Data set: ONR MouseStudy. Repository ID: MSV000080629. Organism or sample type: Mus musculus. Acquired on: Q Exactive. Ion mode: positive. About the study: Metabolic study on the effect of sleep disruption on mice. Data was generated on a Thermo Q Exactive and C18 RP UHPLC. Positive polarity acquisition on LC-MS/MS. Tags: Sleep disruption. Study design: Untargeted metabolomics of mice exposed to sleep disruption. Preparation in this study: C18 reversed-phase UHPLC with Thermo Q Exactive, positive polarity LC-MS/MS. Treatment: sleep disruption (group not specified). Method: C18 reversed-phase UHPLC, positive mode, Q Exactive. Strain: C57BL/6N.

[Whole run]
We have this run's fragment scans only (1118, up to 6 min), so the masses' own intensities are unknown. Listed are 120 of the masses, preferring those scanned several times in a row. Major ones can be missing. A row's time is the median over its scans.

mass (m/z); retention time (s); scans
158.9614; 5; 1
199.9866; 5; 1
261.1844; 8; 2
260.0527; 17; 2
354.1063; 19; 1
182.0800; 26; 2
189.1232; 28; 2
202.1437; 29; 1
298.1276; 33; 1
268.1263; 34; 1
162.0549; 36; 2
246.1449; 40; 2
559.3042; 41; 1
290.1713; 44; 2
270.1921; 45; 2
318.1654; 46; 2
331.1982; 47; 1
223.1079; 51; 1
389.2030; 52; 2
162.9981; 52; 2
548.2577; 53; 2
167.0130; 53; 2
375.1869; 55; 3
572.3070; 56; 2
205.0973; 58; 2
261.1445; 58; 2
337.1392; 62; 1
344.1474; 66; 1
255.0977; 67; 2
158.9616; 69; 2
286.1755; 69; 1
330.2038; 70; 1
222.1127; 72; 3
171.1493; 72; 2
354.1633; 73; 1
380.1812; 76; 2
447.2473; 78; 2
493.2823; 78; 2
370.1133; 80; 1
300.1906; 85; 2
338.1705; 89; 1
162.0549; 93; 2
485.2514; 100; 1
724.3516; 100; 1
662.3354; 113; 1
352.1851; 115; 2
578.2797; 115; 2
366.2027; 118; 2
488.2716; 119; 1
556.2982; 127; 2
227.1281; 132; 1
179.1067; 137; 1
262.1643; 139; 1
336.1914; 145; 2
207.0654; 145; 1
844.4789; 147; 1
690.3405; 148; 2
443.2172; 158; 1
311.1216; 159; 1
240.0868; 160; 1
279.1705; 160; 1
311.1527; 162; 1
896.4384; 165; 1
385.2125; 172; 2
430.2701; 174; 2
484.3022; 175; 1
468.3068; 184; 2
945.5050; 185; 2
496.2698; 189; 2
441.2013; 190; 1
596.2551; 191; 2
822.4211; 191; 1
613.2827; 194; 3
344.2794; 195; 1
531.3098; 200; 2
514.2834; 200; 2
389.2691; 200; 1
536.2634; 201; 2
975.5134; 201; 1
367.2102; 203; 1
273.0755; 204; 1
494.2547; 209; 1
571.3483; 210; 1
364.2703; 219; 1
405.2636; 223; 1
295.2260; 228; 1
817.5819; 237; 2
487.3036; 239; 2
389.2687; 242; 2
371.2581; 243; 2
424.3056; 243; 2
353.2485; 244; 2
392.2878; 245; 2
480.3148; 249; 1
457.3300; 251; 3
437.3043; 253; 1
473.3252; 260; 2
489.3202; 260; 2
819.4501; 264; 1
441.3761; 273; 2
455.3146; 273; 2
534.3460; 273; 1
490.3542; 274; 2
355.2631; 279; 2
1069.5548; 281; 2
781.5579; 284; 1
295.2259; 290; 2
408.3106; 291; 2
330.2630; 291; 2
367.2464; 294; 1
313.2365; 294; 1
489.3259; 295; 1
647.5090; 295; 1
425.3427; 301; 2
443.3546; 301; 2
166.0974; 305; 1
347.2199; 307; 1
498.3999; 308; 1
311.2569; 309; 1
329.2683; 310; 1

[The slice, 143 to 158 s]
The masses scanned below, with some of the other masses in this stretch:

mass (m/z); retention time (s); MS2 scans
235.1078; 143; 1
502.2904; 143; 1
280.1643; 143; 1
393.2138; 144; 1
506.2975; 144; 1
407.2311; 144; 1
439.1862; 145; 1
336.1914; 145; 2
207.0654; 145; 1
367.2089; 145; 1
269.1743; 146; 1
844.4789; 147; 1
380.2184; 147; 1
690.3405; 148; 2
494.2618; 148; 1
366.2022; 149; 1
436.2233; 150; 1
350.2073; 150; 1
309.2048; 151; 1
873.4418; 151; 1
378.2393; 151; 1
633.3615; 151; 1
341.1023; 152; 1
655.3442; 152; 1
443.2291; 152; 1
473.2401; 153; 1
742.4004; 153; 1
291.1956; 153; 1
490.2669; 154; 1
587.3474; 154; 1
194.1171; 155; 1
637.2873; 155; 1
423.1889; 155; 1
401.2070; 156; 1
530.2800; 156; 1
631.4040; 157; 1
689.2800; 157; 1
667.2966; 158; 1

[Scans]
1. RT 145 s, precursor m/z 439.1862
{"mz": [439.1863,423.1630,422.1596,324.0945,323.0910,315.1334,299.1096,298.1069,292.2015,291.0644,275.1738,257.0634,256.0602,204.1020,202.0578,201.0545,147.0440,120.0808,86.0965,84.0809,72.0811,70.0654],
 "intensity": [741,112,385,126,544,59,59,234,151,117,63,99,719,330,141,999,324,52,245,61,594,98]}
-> Ion C24H27N2O6+, likely [M+H]+ of C24H26N2O6; structure open. Confidence 0.85.
Annotated peaks: 70.0654 C4H8N+; 72.0811 C4H10N+; 84.0809 C5H10N+; 86.0965 C5H12N+; 120.0808 C8H10N+; 147.0440 C9H7O2+; 201.0545 C12H9O3+; 204.1020 C12H14NO2+; 256.0602 C14H10NO4+; 291.0644 C18H11O4+; 298.1069 C17H16NO4+; 315.1334 C17H19N2O4+; 323.0910 C19H15O5+; 422.1596 C24H24NO6+ (NH3 lost); 439.1863 C24H27N2O6+ precursor

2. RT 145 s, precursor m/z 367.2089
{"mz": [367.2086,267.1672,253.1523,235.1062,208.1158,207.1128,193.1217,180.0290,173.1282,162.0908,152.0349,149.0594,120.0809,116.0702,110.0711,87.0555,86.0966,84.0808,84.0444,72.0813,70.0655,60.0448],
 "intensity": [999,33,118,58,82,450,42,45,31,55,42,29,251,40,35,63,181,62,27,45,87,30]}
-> Fragments with one fitting formula: 120.0809 C8H10N+, 116.0702 C5H10NO2+, 110.0711 C5H8N3+, 87.0555 C3H7N2O+, 86.0966 C5H12N+, 84.0808 C5H10N+, 84.0444 C4H6NO+, 72.0813 C4H10N+, 70.0655 C4H8N+, 60.0448 C2H6NO+. Often a marker: 120.0809 (phenylalanine immonium), 86.0966 (leucine or isoleucine immonium), 70.0655 (proline immonium); isomers are possible. Ranked ion formulas (unconfirmed): C16H27N6O4+ 0.14. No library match.

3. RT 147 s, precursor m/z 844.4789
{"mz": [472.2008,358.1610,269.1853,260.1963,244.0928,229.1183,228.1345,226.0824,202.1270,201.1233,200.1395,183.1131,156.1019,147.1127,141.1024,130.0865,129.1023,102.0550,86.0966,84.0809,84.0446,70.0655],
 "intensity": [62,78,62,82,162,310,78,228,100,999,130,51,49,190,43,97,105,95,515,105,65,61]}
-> Ion C37H66N9O13+, likely [M+H]+ of C37H65N9O13; structure open. Confidence 0.94.
Annotated peaks: 70.0655 C4H8N+; 84.0446 C4H6NO+; 84.0809 C5H10N+; 86.0966 C5H12N+; 102.0550 C4H8NO2+; 129.1023 C6H13N2O+; 130.0865 C6H12NO2+; 141.1024 C7H13N2O+; 147.1127 C6H15N2O2+; 156.1019 C8H14NO2+; 183.1131 C9H15N2O2+; 200.1395 C9H18N3O2+; 201.1233 C9H17N2O3+; 226.0824 C9H12N3O4+; 228.1345 C10H18N3O3+; 229.1183 C10H17N2O4+; 244.0928 C9H14N3O5+; 260.1963 C12H26N3O3+; 269.1853 C14H25N2O3+

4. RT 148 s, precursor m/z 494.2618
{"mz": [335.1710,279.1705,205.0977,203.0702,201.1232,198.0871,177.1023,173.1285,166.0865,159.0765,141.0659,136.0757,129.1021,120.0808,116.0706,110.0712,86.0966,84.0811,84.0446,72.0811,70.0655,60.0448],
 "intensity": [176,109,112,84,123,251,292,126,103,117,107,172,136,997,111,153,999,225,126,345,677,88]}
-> Tentative composition C23H36N5O7+. Confidence 0.69.
Annotated peaks: 60.0448 C2H6NO+; 70.0655 C4H8N+; 72.0811 C4H10N+; 84.0446 C4H6NO+; 84.0811 C5H10N+; 86.0966 C5H12N+; 110.0712 C5H8N3+; 116.0706 C5H10NO2+; 120.0808 C8H10N+; 129.1021 C6H13N2O+; 136.0757 C8H10NO+; 141.0659 C6H9N2O2+; 159.0765 C6H11N2O3+; 166.0865 C9H12NO2+; 173.1285 C8H17N2O2+; 177.1023 C10H13N2O+; 198.0871 C8H12N3O3+; 201.1232 C9H17N2O3+; 203.0702 C12H11O3+; 205.0977 C11H13N2O2+; 279.1705 C15H23N2O3+; 335.1710 C16H23N4O4+

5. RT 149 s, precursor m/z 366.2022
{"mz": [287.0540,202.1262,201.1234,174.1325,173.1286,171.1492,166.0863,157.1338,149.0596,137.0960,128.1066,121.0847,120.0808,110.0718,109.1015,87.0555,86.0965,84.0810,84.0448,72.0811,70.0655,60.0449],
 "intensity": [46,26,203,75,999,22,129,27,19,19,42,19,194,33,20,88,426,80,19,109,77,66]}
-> Tentatively Ser-Leu-Phe, CC(C)CC(NC(=O)C(N)CO)C(=O)NC(Cc1ccccc1)C(=O)O or a related isomer (C18H27N3O5, [M+H]+). Confidence 0.53. Class: Polypeptides.
Chance of each structure for C18H27N3O5 [M+H]+: Ser-Leu-Phe, CC(C)CC(NC(=O)C(N)CO)C(=O)NC(Cc1ccccc1)C(=O)O (0.26); Ser-Ile-Phe, CCC(C)C(NC(=O)C(N)CO)C(=O)NC(Cc1ccccc1)C(=O)O (0.07); other (0.67)
Annotated peaks: 60.0449 C2H6NO+; 70.0655 C4H8N+; 72.0811 C4H10N+; 84.0810 C5H10N+; 86.0965 C5H12N+; 87.0555 C3H7N2O+; 120.0808 C8H10N+; 128.1066 C7H14NO+; 166.0863 C9H12NO2+; 173.1286 C8H17N2O2+; 201.1234 C9H17N2O3+

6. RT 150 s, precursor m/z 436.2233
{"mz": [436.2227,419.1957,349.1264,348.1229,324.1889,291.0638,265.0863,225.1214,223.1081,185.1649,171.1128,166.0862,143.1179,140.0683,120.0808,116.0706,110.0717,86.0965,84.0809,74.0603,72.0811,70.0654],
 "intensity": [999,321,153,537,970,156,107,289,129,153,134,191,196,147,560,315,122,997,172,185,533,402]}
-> Ion C25H30N3O4+, likely [M+H]+ of C25H29N3O4; structure open. Confidence 0.84.
Chance of each structure for C25H29N3O4 [M+H]+: Cadabicine, O=C1C=Cc2ccc(O)c(c2)Oc2ccc(cc2)C=CC(=O)NCCCNCCCCN1 (0.22); O=C1C=Cc2ccc(cc2)Oc2cc(ccc2O)C=CC(=O)NCCCNCCCCN1 (in silico) (0.06); other (0.72)
Annotated peaks: 70.0654 C4H8N+; 72.0811 C4H10N+; 74.0603 C3H8NO+; 84.0809 C5H10N+; 86.0965 C5H12N+; 110.0717 C5H8N3+; 116.0706 C5H10NO2+; 120.0808 C8H10N+; 143.1179 C7H15N2O+; 166.0862 C9H12NO2+; 171.1128 C8H15N2O2+; 185.1649 C10H21N2O+; 223.1081 C11H15N2O3+; 265.0863 C17H13O3+; 348.1229 C21H18NO4+ (C4H12N2 lost); 419.1957 C25H27N2O4+ (NH3 lost); 436.2227 C25H30N3O4+ precursor

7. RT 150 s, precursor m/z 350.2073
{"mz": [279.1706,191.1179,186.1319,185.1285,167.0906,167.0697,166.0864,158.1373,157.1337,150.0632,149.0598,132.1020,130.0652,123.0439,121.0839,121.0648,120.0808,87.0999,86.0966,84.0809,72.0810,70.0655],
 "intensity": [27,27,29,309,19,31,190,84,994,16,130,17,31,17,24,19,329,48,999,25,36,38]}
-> Tentatively Ala-Leu-Phe, CC(C)CC(NC(=O)C(C)N)C(=O)NC(Cc1ccccc1)C(=O)O or a related isomer (C18H27N3O4, [M+H]+). Confidence 0.53. Class: Polypeptides.
Chance of each structure for C18H27N3O4 [M+H]+: Ala-Leu-Phe, CC(C)CC(NC(=O)C(C)N)C(=O)NC(Cc1ccccc1)C(=O)O (0.40); Ala-Ile-Phe, CCC(C)C(NC(=O)C(C)N)C(=O)NC(Cc1ccccc1)C(=O)O (0.04); Ala-Phe-Leu, CC(C)CC(NC(=O)C(Cc1ccccc1)NC(=O)C(C)N)C(=O)O (0.03); other (0.53)
Annotated peaks: 86.0966 C5H12N+; 120.0808 C8H10N+; 149.0598 C9H9O2+; 157.1337 C8H17N2O+; 166.0864 C9H12NO2+; 185.1285 C9H17N2O2+

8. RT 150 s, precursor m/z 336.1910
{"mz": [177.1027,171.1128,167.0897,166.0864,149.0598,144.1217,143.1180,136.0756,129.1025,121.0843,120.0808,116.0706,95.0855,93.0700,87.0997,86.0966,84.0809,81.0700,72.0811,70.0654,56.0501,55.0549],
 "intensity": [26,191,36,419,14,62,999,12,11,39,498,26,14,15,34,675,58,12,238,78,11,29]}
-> Tentatively Gly-Leu-Phe, CC(C)CC(NC(=O)CN)C(=O)NC(Cc1ccccc1)C(=O)O or a related isomer (C17H25N3O4, [M+H]+). Confidence 0.51.
Chance of each structure for C17H25N3O4 [M+H]+: Gly-Leu-Phe, CC(C)CC(NC(=O)CN)C(=O)NC(Cc1ccccc1)C(=O)O (0.29); Gly-Phe-Leu, CC(C)CC(NC(=O)C(Cc1ccccc1)NC(=O)CN)C(=O)O (0.05); Gly-Phe-Ile, CCC(C)C(NC(=O)C(Cc1ccccc1)NC(=O)CN)C(=O)O (0.05); Gly-Ile-Phe, CCC(C)C(NC(=O)CN)C(=O)NC(Cc1ccccc1)C(=O)O (0.05); other (0.56)
Annotated peaks: 70.0654 C4H8N+; 72.0811 C4H10N+; 84.0809 C5H10N+; 86.0966 C5H12N+; 120.0808 C8H10N+; 143.1180 C7H15N2O+; 166.0864 C9H12NO2+; 171.1128 C8H15N2O2+

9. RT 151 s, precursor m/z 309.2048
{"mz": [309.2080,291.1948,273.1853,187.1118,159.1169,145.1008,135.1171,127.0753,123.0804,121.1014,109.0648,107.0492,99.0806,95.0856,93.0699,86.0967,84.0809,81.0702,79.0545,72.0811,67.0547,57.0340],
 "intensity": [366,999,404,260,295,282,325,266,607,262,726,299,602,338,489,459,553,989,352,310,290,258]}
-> Neutral losses: H2O to 291.1948. Fragments with one fitting formula: 159.1169 C12H15+, 145.1008 C11H13+, 135.1171 C10H15+, 123.0804 C8H11O+, 121.1014 C9H13+, 109.0648 C7H9O+, 107.0492 C7H7O+, 99.0806 C6H11O+, 95.0856 C7H11+, 93.0699 C7H9+, 86.0967 C5H12N+, 84.0809 C5H10N+, 81.0702 C6H9+, 79.0545 C6H7+, 72.0811 C4H10N+, 67.0547 C5H7+, 57.0340 C3H5O+. Often a marker: 86.0967 (leucine or isoleucine immonium), 84.0809 (lysine or pipecolate immonium); isomers are possible. No confident formula. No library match.

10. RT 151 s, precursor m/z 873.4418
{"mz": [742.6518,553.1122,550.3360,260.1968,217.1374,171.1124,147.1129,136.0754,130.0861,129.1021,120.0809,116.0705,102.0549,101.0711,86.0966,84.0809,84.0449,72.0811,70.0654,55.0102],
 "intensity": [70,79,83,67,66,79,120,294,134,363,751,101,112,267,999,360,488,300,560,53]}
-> Fragments with one fitting formula: 147.1129 C6H15N2O2+, 120.0809 C8H10N+, 116.0705 C5H10NO2+, 102.0549 C4H8NO2+, 101.0711 C4H9N2O+, 86.0966 C5H12N+, 84.0809 C5H10N+, 84.0449 C4H6NO+, 72.0811 C4H10N+, 70.0654 C4H8N+. Often a marker: 120.0809 (phenylalanine immonium), 86.0966 (leucine or isoleucine immonium), 84.0809 (lysine or pipecolate immonium); isomers are possible. No confident formula. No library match.

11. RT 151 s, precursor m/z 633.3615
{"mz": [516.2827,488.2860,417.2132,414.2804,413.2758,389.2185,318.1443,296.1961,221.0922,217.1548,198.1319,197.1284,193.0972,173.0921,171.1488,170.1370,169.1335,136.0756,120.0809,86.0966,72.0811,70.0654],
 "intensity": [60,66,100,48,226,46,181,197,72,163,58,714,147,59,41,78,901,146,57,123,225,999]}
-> Ion C31H49N6O8+, likely [M+H]+ of C31H48N6O8; structure open. Confidence 0.95. Class: Polypeptides.
Chance of each structure for C31H48N6O8 [M+H]+: CC(C)C(NC(=O)C(NC(=O)C(NC(=O)C1CCCN1C(=O)C(Cc1ccc(O)cc1)NC(=O)CN)C(C)C)C(C)C)C(=O)O (in silico) (0.22); other (0.78)
Annotated peaks: 70.0654 C4H8N+; 72.0811 C4H10N+; 86.0966 C5H12N+; 120.0809 C8H10N+; 136.0756 C8H10NO+; 169.1335 C9H17N2O+; 171.1488 C9H19N2O+; 173.0921 C7H13N2O3+; 193.0972 C10H13N2O2+; 197.1284 C10H17N2O2+; 217.1548 C10H21N2O3+; 221.0922 C11H13N2O3+; 296.1961 C15H26N3O3+; 318.1443 C16H20N3O4+; 413.2758 C20H37N4O5+; 417.2132 C21H29N4O5+; 488.2860 C25H38N5O5+; 516.2827 C26H38N5O6+

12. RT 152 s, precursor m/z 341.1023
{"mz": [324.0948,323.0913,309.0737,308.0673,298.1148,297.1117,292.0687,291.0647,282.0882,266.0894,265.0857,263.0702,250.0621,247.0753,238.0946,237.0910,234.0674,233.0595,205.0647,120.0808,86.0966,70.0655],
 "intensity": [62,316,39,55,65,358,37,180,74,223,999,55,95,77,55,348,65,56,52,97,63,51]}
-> Ion C19H17O6+, likely [M+H]+ of C19H16O6; structure open. Confidence 0.96.
Annotated peaks: 205.0647 C15H9O+; 233.0595 C16H9O2+; 237.0910 C16H13O2+; 247.0753 C17H11O2+ (C2H6O4 lost); 263.0702 C17H11O3+ (C2H6O3 lost); 265.0857 C17H13O3+ (C2H4O3 lost); 291.0647 C18H11O4+; 297.1117 C18H17O4+ (CO2 lost); 323.0913 C19H15O5+ (H2O lost)

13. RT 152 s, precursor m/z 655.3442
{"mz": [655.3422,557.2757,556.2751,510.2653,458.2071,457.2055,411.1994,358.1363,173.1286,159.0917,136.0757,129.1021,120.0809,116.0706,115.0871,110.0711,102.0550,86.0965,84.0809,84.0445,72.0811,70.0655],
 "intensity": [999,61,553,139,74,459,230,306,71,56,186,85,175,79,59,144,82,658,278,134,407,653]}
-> Comes out with scan 11, and the two masses fit one molecule, C31H48N6O8, as [M+H]+ there and [M+Na]+ here. So this ion is probably C31H48N6NaO8+.
Annotated peaks: 70.0655 C4H8N+; 72.0811 C4H10N+; 84.0445 C4H6NO+; 84.0809 C5H10N+; 86.0965 C5H12N+; 102.0550 C4H8NO2+; 110.0711 C5H8N3+; 115.0871 C5H11N2O+; 116.0706 C5H10NO2+; 120.0809 C8H10N+; 129.1021 C6H13N2O+; 136.0757 C8H10NO+; 159.0917 C10H11N2+; 173.1286 C8H17N2O2+; 510.2653 C22H39N4NaO8+•; 655.3422 C31H48N6NaO8+ precursor

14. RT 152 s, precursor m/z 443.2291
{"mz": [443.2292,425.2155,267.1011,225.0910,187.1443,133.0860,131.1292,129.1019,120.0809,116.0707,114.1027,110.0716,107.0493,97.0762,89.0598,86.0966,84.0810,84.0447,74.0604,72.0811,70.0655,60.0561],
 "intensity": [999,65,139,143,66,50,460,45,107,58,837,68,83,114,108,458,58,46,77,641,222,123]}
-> Ion C23H31N4O5+, likely [M+H]+ of C23H30N4O5; structure open. Confidence 0.96.
Annotated peaks: 70.0655 C4H8N+; 72.0811 C4H10N+; 74.0604 C3H8NO+; 84.0447 C4H6NO+; 84.0810 C5H10N+; 86.0966 C5H12N+; 97.0762 C5H9N2+; 107.0493 C7H7O+; 110.0716 C5H8N3+; 114.1027 C5H12N3+; 116.0707 C5H10NO2+; 120.0809 C8H10N+; 129.1019 C6H13N2O+; 131.1292 C5H15N4+; 187.1443 C9H19N2O2+; 225.0910 C15H13O2+; 267.1011 C17H15O3+; 443.2292 C23H31N4O5+ precursor

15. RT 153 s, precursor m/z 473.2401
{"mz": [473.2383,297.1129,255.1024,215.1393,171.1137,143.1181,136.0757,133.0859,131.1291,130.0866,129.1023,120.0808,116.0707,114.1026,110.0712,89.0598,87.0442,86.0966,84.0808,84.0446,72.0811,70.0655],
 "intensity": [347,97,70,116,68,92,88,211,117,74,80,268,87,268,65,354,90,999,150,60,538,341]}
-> Ion C24H33N4O6+, likely [M+H]+ of C24H32N4O6; structure open. A better scan would help confirm this. Confidence 0.84.
Annotated peaks: 70.0655 C4H8N+; 72.0811 C4H10N+; 84.0446 C4H6NO+; 84.0808 C5H10N+; 86.0966 C5H12N+; 87.0442 C4H7O2+; 110.0712 C5H8N3+; 114.1026 C5H12N3+; 116.0707 C5H10NO2+; 120.0808 C8H10N+; 129.1023 C6H13N2O+; 130.0866 C6H12NO2+; 131.1291 C5H15N4+; 136.0757 C8H10NO+; 143.1181 C7H15N2O+; 171.1137 C8H15N2O2+; 215.1393 C10H19N2O3+; 255.1024 C16H15O3+; 297.1129 C18H17O4+; 473.2383 C24H33N4O6+ precursor

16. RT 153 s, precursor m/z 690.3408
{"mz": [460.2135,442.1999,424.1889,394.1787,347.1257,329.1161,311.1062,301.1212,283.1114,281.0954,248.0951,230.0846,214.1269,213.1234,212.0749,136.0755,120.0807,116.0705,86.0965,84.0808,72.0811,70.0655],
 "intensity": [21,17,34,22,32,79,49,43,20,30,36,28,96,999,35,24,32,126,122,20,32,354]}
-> Ion C30H52N5O11S+, likely [M+H]+ of C30H51N5O11S; structure open. Confidence 0.89.
Chance of each structure for C30H51N5O11S [M+H]+: CSCCC(NCC(=O)C(O)C(O)C(O)CO)C(=O)NC(C)C(=O)NC(CC(C)C)C(=O)N1CCCC1C(=O)N1CCCC1C(=O)O (in silico) (0.20); other (0.80)
Annotated peaks: 70.0655 C4H8N+; 86.0965 C5H12N+; 116.0705 C5H10NO2+; 213.1234 C10H17N2O3+

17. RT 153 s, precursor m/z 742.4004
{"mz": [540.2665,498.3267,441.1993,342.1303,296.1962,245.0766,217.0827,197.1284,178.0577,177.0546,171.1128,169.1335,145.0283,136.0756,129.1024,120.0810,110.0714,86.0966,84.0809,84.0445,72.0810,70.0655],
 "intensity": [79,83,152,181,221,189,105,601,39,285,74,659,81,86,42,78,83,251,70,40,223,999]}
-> Ion C33H56N7O12+, likely [M+H]+ of C33H55N7O12; structure open. A better scan would help confirm this. Confidence 0.78.
Annotated peaks: 70.0655 C4H8N+; 72.0810 C4H10N+; 84.0445 C4H6NO+; 84.0809 C5H10N+; 86.0966 C5H12N+; 110.0714 C5H8N3+; 120.0810 C8H10N+; 129.1024 C6H13N2O+; 136.0756 C8H10NO+; 145.0283 C9H5O2+; 169.1335 C9H17N2O+; 171.1128 C8H15N2O2+; 177.0546 C10H9O3+; 197.1284 C10H17N2O2+; 245.0766 C9H13N2O6+; 296.1962 C15H26N3O3+; 441.1993 C19H29N4O8+; 540.2665 C24H38N5O9+

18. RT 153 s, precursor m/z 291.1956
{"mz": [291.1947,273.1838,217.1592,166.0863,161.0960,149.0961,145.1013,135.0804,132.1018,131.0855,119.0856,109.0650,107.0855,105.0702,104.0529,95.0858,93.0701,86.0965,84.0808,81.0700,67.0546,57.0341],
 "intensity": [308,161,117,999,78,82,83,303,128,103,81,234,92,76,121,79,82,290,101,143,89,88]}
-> Fragments with one fitting formula: 149.0961 C10H13O+, 145.1013 C11H13+, 135.0804 C9H11O+, 131.0855 C10H11+, 119.0856 C9H11+, 109.0650 C7H9O+, 107.0855 C8H11+, 105.0702 C8H9+, 95.0858 C7H11+, 93.0701 C7H9+, 86.0965 C5H12N+, 84.0808 C5H10N+, 81.0700 C6H9+, 67.0546 C5H7+, 57.0341 C3H5O+. Often a marker: 86.0965 (leucine or isoleucine immonium); isomers are possible. No confident formula. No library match.

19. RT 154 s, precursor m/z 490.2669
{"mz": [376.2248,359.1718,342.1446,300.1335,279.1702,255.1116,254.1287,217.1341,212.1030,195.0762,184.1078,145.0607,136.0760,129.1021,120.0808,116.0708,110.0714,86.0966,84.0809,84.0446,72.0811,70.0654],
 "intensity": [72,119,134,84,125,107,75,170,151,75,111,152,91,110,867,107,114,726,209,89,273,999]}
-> Comes out with scan 15, and together they fit one molecule, C24H32N4O6, as [M+H]+ there and [M+NH4]+ here. That would make the ion C24H36N5O6+.
Chance of each structure for C24H35N5O6 [M+H]+: CC(C)CC(NC(=O)C(Cc1ccccc1)NC(=O)C1CCCN1C(=O)C(N)CC(N)=O)C(=O)O (in silico) (0.08); CCC(C)C(NC(=O)C(Cc1ccccc1)NC(=O)C1CCCN1C(=O)C(N)CC(N)=O)C(=O)O (in silico) (0.06); other (0.86)
Annotated peaks: 70.0654 C4H8N+; 72.0811 C4H10N+; 84.0446 C4H6NO+; 84.0809 C5H10N+; 86.0966 C5H12N+; 110.0714 C5H8N3+; 116.0708 C5H10NO2+; 120.0808 C8H10N+; 129.1021 C6H13N2O+; 136.0760 C8H10NO+; 145.0607 C5H9N2O3+; 184.1078 C8H14N3O2+; 195.0762 C9H11N2O3+; 212.1030 C9H14N3O3+; 217.1341 C13H17N2O+; 254.1287 C15H16N3O+; 279.1702 C15H23N2O3+; 300.1335 C16H18N3O3+; 342.1446 C18H20N3O4+; 359.1718 C18H23N4O4+

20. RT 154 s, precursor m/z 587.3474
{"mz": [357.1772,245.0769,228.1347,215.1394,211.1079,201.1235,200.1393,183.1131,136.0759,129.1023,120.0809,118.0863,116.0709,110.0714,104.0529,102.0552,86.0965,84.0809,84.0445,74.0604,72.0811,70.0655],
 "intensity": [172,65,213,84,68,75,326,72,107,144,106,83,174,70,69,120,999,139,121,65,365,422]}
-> Fragments with one fitting formula: 136.0759 C8H10NO+, 129.1023 C6H13N2O+, 120.0809 C8H10N+, 118.0863 C5H12NO2+, 116.0709 C5H10NO2+, 102.0552 C4H8NO2+, 86.0965 C5H12N+, 84.0809 C5H10N+, 84.0445 C4H6NO+, 74.0604 C3H8NO+, 72.0811 C4H10N+, 70.0655 C4H8N+. Often a marker: 86.0965 (leucine or isoleucine immonium), 70.0655 (proline immonium); isomers are possible. No confident formula. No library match.

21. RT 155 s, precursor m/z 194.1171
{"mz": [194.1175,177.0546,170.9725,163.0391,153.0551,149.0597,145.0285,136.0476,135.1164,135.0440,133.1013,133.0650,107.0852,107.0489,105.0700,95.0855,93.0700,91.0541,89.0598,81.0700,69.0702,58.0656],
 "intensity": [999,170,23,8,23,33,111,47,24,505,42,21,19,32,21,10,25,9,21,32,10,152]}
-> Tentative composition C11H16NO2+. Confidence 0.79.
Chance of each structure for C11H16NO2 [M]+: (4-carboxyphenyl)methyl-trimethylazanium, C[N+](C)(C)Cc1ccc(C(=O)O)cc1 (0.16); other (0.84)
Annotated peaks: 58.0656 C3H8N+; 81.0700 C6H9+; 93.0700 C7H9+; 105.0700 C8H9+ (C3H7NO2 lost); 107.0489 C7H7O+ (C4H9NO lost); 133.0650 C9H9O+ (C2H7NO lost); 133.1013 C10H13+ (CH3NO2 lost); 135.0440 C8H7O2+ (C3H9N lost); 135.1164 C10H15+ (CHNO2 lost); 149.0597 C9H9O2+ (C2H7N lost); 194.1175 C11H16NO2+ precursor

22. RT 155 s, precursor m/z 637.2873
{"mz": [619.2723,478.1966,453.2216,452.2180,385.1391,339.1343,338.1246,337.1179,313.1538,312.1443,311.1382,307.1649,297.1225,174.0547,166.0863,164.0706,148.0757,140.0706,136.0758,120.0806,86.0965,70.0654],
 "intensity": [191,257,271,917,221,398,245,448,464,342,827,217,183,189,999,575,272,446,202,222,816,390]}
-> Ion C33H41N4O9+, likely [M+H]+ of C33H40N4O9; structure open. Confidence 0.92.
Annotated peaks: 70.0654 C4H8N+; 86.0965 C5H12N+; 120.0806 C8H10N+; 136.0758 C8H10NO+; 140.0706 C7H10NO2+; 148.0757 C9H10NO+; 164.0706 C9H10NO2+; 166.0863 C9H12NO2+; 174.0547 C10H8NO2+; 297.1225 C17H17N2O3+; 307.1649 C16H23N2O4+; 311.1382 C18H19N2O3+; 313.1538 C18H21N2O3+; 337.1179 C19H17N2O4+; 338.1246 C16H20NO7+; 339.1343 C19H19N2O4+; 385.1391 C20H21N2O6+; 452.2180 C25H30N3O5+; 478.1966 C26H28N3O6+

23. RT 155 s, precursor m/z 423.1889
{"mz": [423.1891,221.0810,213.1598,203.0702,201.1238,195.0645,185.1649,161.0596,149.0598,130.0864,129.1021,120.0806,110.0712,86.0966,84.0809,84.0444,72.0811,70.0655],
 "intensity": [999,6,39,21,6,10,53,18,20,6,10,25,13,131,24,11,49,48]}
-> Ion C22H28N2NaO5+, likely [M+Na]+ of C22H28N2O5; structure open. This ion alone may not settle the call. Confidence 0.81.
Annotated peaks: 70.0655 C4H8N+; 72.0811 C4H10N+; 84.0444 C4H6NO+; 84.0809 C5H10N+; 86.0966 C5H12N+; 120.0806 C8H10N+; 129.1021 C6H13N2O+; 130.0864 C6H12NO2+; 149.0598 C9H9O2+; 161.0596 C10H9O2+; 185.1649 C10H21N2O+; 195.0645 C10H11O4+; 201.1238 C9H17N2O3+; 203.0702 C12H11O3+; 213.1598 C11H21N2O2+; 221.0810 C12H13O4+; 423.1891 C22H28N2NaO5+ precursor

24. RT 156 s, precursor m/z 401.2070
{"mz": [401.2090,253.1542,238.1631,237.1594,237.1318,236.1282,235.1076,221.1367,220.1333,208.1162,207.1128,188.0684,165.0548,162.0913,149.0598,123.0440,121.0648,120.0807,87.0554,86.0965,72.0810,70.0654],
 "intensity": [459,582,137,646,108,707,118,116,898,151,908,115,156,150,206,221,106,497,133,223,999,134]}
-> Comes out with scan 23, and together they fit one molecule, C22H28N2O5, as [M+Na]+ there and [M+H]+ here. That would make the ion C22H29N2O5+.
Chance of each structure for C22H28N2O5 [M+H]+: O=C(CCc1ccc(O)cc1)NCCCCNC(=O)CCc1ccc(O)c(O)c1 (in silico) (0.09); O=C(CCc1cccc(O)c1)NCCCCNC(=O)CCc1ccc(O)c(O)c1 (in silico) (0.03); other (0.88)
Annotated peaks: 70.0654 C4H8N+; 72.0810 C4H10N+; 86.0965 C5H12N+; 87.0554 C3H7N2O+; 120.0807 C8H10N+; 121.0648 C8H9O+; 123.0440 C7H7O2+; 149.0598 C9H9O2+; 162.0913 C10H12NO+; 165.0548 C9H9O3+; 207.1128 C11H15N2O2+; 220.1333 C13H18NO2+; 235.1076 C12H15N2O3+; 236.1282 C13H18NO3+; 237.1594 C13H21N2O2+; 253.1542 C13H21N2O3+; 401.2090 C22H29N2O5+ precursor

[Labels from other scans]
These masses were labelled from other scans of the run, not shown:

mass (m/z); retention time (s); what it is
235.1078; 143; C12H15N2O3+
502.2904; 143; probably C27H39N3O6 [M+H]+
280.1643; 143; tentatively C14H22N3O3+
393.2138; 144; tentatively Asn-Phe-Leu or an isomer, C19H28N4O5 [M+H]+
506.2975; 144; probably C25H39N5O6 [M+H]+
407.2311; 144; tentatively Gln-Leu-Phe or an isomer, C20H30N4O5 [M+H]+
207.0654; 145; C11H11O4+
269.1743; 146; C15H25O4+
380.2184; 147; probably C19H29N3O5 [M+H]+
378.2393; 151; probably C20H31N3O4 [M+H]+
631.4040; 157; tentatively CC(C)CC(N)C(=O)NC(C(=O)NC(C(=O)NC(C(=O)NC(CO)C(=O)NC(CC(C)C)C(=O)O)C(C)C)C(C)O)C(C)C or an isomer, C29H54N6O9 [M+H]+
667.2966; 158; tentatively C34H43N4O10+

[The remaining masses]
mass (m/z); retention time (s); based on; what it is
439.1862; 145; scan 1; probably C24H26N2O6 [M+H]+
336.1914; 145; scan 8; tentatively Gly-Leu-Phe or an isomer, C17H25N3O4 [M+H]+
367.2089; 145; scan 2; unknown
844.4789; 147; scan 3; probably C37H65N9O13 [M+H]+
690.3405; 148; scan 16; probably C30H51N5O11S [M+H]+
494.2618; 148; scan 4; tentatively C23H36N5O7+
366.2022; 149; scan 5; tentatively Ser-Leu-Phe or an isomer, C18H27N3O5 [M+H]+
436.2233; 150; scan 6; probably C25H29N3O4 [M+H]+
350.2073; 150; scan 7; tentatively Ala-Leu-Phe or an isomer, C18H27N3O4 [M+H]+
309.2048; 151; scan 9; unknown
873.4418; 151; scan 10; unknown
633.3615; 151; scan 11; probably C31H48N6O8 [M+H]+
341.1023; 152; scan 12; probably C19H16O6 [M+H]+
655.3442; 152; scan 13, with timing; probably [M+Na]+ of the molecule that gives 633.3615 (C31H48N6O8)
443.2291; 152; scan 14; probably C23H30N4O5 [M+H]+
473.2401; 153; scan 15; probably C24H32N4O6 [M+H]+
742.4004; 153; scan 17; probably C33H55N7O12 [M+H]+
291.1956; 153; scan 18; unknown
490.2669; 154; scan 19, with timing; probably [M+NH4]+ of the molecule that gives 473.2401 (C24H32N4O6)
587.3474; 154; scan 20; unknown
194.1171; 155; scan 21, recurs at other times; tentatively C11H16NO2+ (perhaps background, or a peak's tail)
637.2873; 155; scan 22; probably C33H40N4O9 [M+H]+
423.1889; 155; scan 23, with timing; probably [M+Na]+ of the molecule that gives 401.2070 (C22H28N2O5)
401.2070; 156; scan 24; probably C22H28N2O5 [M+H]+
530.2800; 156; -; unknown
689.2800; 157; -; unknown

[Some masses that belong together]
- At 151 s, 2 masses probably come from one molecule, C31H48N6O8: 633.3615 [M+H]+ and 655.3442 [M+Na]+.
- At 153 s, 2 masses probably come from one molecule, C24H32N4O6: 473.2401 [M+H]+ and 490.2669 [M+NH4]+.
- At 156 s, 2 masses probably come from one molecule, C22H28N2O5: 401.2070 [M+H]+ and 423.1889 [M+Na]+.